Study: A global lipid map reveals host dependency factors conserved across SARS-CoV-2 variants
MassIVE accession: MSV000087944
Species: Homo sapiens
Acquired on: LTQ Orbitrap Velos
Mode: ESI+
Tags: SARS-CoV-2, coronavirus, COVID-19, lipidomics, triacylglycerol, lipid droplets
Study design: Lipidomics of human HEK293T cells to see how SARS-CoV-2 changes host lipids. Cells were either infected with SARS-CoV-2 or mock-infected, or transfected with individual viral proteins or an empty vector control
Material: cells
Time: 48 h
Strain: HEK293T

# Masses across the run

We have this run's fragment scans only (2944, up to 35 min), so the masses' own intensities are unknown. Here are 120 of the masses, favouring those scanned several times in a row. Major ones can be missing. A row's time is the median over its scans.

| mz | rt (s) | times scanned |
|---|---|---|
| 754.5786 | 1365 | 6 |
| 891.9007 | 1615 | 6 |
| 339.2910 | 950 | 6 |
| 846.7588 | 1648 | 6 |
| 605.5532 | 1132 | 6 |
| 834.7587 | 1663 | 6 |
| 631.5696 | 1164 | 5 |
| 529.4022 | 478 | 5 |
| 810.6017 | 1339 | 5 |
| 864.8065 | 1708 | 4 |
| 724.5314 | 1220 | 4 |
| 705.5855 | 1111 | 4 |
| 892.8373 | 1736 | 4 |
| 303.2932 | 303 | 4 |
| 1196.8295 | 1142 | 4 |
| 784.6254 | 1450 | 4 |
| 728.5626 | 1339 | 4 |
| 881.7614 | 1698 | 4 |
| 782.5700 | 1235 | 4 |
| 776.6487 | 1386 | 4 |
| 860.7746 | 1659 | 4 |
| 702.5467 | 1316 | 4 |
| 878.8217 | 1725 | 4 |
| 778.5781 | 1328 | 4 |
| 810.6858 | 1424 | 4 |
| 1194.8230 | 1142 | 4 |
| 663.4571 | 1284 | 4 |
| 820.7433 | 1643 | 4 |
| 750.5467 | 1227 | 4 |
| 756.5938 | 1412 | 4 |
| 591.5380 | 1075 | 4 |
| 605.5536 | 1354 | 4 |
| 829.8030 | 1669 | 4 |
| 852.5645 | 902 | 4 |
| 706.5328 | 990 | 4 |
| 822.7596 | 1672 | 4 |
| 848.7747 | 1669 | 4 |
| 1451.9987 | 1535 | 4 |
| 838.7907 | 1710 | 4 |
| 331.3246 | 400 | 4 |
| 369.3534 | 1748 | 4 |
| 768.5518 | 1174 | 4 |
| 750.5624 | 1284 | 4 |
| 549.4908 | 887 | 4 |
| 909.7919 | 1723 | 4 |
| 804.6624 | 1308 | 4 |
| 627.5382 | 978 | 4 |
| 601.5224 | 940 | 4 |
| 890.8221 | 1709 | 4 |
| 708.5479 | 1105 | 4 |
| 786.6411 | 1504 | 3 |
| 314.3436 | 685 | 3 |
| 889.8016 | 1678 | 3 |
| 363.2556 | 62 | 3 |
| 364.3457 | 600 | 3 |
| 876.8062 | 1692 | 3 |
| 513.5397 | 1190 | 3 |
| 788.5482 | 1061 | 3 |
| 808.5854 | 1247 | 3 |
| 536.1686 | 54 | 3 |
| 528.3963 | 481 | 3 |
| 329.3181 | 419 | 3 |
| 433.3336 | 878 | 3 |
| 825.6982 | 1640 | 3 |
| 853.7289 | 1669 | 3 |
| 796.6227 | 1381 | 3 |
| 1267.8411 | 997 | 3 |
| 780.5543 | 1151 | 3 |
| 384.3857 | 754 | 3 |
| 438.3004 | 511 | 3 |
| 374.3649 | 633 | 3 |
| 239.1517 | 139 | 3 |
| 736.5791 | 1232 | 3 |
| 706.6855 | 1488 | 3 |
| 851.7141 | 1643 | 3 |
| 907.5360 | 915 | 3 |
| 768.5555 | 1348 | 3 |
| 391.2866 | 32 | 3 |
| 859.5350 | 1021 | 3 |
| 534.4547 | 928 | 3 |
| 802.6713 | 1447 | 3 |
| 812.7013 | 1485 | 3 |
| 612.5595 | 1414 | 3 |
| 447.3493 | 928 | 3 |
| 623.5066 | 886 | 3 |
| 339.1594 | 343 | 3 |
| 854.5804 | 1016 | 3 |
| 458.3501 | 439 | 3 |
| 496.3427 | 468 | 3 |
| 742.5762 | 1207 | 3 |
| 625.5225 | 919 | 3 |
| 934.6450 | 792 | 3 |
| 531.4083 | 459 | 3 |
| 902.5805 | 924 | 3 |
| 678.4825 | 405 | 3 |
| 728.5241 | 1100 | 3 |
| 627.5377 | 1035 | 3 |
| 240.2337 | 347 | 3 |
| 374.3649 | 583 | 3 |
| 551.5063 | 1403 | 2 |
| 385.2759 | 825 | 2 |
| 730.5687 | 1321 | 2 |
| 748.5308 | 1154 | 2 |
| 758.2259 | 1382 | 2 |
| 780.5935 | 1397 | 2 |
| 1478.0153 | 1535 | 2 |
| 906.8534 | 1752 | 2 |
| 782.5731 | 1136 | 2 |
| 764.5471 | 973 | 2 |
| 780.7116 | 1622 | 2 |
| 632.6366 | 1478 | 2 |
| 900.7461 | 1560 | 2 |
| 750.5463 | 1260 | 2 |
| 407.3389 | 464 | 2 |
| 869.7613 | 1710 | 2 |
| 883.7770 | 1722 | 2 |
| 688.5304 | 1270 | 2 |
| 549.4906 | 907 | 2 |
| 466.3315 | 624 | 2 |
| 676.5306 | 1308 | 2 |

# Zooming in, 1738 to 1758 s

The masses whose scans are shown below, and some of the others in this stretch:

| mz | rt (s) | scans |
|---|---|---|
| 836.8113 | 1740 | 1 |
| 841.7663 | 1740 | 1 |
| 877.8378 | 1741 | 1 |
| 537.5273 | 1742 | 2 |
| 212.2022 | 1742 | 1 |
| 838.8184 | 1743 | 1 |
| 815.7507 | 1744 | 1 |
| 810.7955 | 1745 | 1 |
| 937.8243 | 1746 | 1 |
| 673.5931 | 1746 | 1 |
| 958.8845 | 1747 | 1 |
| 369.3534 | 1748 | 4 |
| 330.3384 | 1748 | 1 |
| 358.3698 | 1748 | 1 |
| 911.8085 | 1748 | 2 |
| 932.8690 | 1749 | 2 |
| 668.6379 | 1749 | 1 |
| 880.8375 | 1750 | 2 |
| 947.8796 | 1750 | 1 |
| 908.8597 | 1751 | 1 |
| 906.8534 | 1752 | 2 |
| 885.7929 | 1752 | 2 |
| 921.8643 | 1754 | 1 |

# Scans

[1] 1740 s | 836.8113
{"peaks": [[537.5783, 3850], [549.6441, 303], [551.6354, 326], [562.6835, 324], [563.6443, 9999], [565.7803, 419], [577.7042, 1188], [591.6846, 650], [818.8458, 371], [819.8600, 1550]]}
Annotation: Best ion formula, uncertain: C53H106NO5+. A better scan would help confirm this.

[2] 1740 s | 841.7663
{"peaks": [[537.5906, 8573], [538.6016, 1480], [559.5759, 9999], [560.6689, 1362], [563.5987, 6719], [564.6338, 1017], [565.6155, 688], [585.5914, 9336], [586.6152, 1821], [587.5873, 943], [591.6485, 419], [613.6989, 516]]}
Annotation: The ion is C53H102NaO5+. This ion alone may not settle the call.

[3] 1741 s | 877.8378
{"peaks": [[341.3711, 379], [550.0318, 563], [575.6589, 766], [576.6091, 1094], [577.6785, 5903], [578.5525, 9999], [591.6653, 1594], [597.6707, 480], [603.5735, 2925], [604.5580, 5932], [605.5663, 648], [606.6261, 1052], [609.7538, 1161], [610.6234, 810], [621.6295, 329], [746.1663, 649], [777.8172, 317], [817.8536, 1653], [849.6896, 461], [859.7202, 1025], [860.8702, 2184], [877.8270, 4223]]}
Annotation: Best ion formula, uncertain: C55H109N2O5+.
Peak assignments:
- 576.6091 = C39H78NO+
- 578.5525 = C37H72NO3+
- 603.5735 = C40H75O3+
- 604.5580 = C38H72N2O3+•
- 605.5663 = C38H73N2O3+

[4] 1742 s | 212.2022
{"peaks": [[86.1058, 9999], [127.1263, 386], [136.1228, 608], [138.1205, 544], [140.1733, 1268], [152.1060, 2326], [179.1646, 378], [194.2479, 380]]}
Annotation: Best ion formula, uncertain: C13H26NO+. A better scan would help confirm this. Much of the strong signal is not assigned to this ion.

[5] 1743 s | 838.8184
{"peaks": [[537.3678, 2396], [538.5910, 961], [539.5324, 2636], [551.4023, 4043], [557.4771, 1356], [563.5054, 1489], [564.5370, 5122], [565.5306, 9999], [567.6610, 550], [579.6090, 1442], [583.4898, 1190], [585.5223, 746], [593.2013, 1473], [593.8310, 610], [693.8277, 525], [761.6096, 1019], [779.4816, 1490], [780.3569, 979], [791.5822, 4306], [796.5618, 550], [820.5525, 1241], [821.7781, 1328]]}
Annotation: Best ion formula, uncertain: C53H106NO5+. What was isolated is the M+2 isotope of that ion.

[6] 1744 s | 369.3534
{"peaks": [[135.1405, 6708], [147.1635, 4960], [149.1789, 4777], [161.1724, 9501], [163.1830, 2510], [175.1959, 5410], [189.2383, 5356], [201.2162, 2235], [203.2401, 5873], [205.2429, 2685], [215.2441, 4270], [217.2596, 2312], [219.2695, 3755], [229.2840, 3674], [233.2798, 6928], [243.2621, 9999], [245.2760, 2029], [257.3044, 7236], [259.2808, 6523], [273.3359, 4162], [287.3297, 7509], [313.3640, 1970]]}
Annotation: The ion is C27H45+. A better scan would help confirm this. Much of the strong signal is not assigned to this ion.

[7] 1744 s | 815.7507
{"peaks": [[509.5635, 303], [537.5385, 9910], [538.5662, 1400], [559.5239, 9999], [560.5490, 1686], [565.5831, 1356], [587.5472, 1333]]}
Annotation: Best ion formula, uncertain: C51H100NaO5+. This ion alone may not settle the call.

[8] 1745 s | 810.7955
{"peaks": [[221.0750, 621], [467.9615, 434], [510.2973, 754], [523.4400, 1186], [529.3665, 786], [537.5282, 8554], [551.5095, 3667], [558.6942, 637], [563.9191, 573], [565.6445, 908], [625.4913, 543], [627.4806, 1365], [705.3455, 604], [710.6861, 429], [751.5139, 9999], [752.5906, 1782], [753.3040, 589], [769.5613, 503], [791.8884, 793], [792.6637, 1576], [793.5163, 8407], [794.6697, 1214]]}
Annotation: Best ion formula, uncertain: C51H104NO5+. Much of the strong signal is not assigned to this ion.

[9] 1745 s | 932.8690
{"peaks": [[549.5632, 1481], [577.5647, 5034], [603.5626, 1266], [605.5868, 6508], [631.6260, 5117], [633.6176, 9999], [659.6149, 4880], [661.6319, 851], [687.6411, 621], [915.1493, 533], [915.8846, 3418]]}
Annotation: The ion is C59H114NO6+. A better scan would help confirm this.

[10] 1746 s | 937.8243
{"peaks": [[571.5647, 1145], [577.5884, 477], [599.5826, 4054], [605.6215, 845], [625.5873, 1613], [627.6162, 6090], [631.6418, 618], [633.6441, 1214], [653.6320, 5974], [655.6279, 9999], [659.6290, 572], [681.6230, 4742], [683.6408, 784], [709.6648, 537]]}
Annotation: The ion is C59H110NaO6+. A better scan would help confirm this.

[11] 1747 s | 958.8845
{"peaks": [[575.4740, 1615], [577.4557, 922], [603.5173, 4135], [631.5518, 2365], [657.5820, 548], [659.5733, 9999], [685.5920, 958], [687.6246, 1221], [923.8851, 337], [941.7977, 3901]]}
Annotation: Best ion formula, uncertain: C61H116NO6+. Much of the strong signal is not assigned to this ion.

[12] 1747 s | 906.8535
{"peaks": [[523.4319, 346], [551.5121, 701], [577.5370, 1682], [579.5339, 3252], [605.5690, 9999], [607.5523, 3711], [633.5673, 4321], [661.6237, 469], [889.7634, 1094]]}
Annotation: Best ion formula, uncertain: C57H112NO6+.

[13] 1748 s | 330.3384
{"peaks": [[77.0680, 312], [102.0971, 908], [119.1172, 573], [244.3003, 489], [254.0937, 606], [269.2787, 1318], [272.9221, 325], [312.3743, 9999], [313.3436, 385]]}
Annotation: Best ion formula, uncertain: C20H44NO2+. Much of the strong signal is not assigned to this ion.

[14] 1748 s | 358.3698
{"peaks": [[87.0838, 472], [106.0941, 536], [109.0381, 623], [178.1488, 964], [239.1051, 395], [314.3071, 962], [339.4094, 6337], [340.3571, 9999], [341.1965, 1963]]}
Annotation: The ion is C22H48NO2+. A better scan would help confirm this.

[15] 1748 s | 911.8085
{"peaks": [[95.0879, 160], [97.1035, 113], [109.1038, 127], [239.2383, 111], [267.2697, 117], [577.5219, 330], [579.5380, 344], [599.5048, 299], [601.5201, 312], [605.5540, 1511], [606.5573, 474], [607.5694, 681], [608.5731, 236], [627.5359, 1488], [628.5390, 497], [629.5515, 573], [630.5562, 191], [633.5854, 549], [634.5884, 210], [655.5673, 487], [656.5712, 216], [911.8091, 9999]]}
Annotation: Ion C57H108NaO6+, likely [M+Na]+ of C57H108O6; structure open.
Peak assignments:
- 239.2383 = C16H31O+
- 267.2697 = C18H35O+
- 577.5219 = C37H69O4+
- 579.5380 = C37H71O4+
- 599.5048 = C37H68NaO4+
- 601.5201 = C37H70NaO4+
- 605.5540 = C39H73O4+
- 607.5694 = C39H75O4+
- 627.5359 = C39H72NaO4+
- 629.5515 = C39H74NaO4+
- 633.5854 = C41H77O4+
- 655.5673 = C41H76NaO4+
- 911.8091 = precursor

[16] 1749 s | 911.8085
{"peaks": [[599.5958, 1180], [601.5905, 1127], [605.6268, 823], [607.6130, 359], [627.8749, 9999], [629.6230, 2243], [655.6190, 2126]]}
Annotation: The ion is C57H108NaO6+. A better scan would help confirm this.

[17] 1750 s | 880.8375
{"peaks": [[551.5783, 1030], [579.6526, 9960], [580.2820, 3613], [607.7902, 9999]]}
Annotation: Best ion formula, uncertain: C55H110NO6+.

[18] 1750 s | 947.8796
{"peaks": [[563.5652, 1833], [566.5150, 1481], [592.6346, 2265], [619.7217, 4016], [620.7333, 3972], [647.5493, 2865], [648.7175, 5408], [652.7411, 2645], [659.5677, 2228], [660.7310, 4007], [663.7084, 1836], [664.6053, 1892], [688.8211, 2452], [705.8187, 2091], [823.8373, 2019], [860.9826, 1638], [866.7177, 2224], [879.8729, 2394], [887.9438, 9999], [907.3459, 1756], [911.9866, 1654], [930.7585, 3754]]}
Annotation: Best ion formula, uncertain: C59H115N2O6+. This ion alone may not settle the call.

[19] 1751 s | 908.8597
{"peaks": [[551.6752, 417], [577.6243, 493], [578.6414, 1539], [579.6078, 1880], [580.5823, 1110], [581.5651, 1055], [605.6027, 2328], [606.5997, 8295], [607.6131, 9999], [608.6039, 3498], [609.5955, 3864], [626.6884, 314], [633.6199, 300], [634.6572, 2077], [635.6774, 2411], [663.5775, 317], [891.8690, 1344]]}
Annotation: The ion is C57H112NO6+. What was isolated is the M+2 isotope of that ion.

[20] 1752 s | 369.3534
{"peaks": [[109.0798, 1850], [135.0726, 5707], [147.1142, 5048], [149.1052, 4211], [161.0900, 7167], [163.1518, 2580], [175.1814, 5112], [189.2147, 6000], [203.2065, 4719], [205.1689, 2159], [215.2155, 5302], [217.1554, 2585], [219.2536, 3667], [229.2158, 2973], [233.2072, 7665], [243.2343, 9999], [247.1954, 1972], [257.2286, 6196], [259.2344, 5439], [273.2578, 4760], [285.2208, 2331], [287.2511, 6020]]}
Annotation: Best ion formula, uncertain: C27H45+. Much of the strong signal is not assigned to this ion.

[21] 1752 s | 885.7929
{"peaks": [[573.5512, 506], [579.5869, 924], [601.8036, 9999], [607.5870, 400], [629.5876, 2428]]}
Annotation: The ion is C55H106NaO6+. A better scan would help confirm this. Much of the strong signal is not assigned to this ion.

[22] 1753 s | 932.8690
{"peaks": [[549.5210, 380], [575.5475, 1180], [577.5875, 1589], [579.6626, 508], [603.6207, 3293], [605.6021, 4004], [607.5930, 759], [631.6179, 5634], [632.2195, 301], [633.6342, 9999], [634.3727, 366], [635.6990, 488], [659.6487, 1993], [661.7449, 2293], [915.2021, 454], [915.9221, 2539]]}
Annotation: Best ion formula, uncertain: C59H114NO6+.

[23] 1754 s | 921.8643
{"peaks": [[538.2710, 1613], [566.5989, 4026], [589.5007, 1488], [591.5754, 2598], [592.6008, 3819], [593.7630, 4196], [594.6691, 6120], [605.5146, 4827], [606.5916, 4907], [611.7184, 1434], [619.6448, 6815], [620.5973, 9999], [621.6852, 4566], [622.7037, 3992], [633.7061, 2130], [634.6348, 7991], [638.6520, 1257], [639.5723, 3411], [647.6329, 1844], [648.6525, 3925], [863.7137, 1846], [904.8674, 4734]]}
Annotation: Best ion formula, uncertain: C57H113N2O6+. This ion alone may not settle the call.

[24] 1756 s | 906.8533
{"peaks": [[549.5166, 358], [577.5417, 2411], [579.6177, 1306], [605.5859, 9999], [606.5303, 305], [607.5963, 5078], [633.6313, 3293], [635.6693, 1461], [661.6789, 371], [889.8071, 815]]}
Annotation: Appears at about the same time as scan 15, and together they fit one molecule, C57H108O6, as [M+Na]+ there and [M+NH4]+ here. That would make the ion C57H112NO6+.

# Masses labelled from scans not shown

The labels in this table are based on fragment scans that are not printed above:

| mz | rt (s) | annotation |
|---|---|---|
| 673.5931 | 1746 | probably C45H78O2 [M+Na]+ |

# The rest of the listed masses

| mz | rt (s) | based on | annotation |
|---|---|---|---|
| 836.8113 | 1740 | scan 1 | tentatively C53H106NO5+ |
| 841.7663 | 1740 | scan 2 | probably C53H102NaO5+ |
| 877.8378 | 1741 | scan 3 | tentatively C55H109N2O5+ |
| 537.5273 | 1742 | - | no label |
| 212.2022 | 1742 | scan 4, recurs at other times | tentatively C13H26NO+ (the spectrum may be mixed) (perhaps background, or a peak's tail) |
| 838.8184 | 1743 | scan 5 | perhaps an isotope peak of C53H106NO5+ |
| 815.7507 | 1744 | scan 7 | tentatively C51H100NaO5+ |
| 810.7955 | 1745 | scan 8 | tentatively C51H104NO5+ (the spectrum may be mixed) |
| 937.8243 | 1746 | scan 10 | probably C59H110NaO6+ |
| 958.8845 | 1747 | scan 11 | tentatively C61H116NO6+ (the spectrum may be mixed) |
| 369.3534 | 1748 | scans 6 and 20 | probably C27H45+ (the spectrum may be mixed) |
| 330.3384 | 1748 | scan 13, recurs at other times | tentatively C20H44NO2+ (the spectrum may be mixed) (perhaps background, or a peak's tail) |
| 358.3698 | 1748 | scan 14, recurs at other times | probably C22H48NO2+ (perhaps background, or a peak's tail) |
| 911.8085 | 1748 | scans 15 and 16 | probably C57H108O6 [M+Na]+ |
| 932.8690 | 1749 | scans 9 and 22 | probably C59H114NO6+ |
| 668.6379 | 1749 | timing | probably [M+NH4]+ of the molecule that gives 673.5931 (C45H78O2) |
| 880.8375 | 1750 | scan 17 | tentatively C55H110NO6+ |
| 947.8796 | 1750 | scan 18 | tentatively C59H115N2O6+ |
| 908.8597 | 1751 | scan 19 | perhaps an isotope peak of C57H112NO6+ |
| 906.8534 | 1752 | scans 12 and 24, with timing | probably [M+NH4]+ of the molecule that gives 911.8085 (C57H108O6) |
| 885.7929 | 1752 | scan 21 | probably C55H106NaO6+ (the spectrum may be mixed) |
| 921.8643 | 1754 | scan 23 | tentatively C57H113N2O6+ |

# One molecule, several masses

- At 1746 s, 2 masses probably come from one molecule, C45H78O2: 673.5931 [M+Na]+ and 668.6379 [M+NH4]+.
- At 1748 s, 2 masses probably come from one molecule, C57H108O6: 911.8085 [M+Na]+ and 906.8534 [M+NH4]+.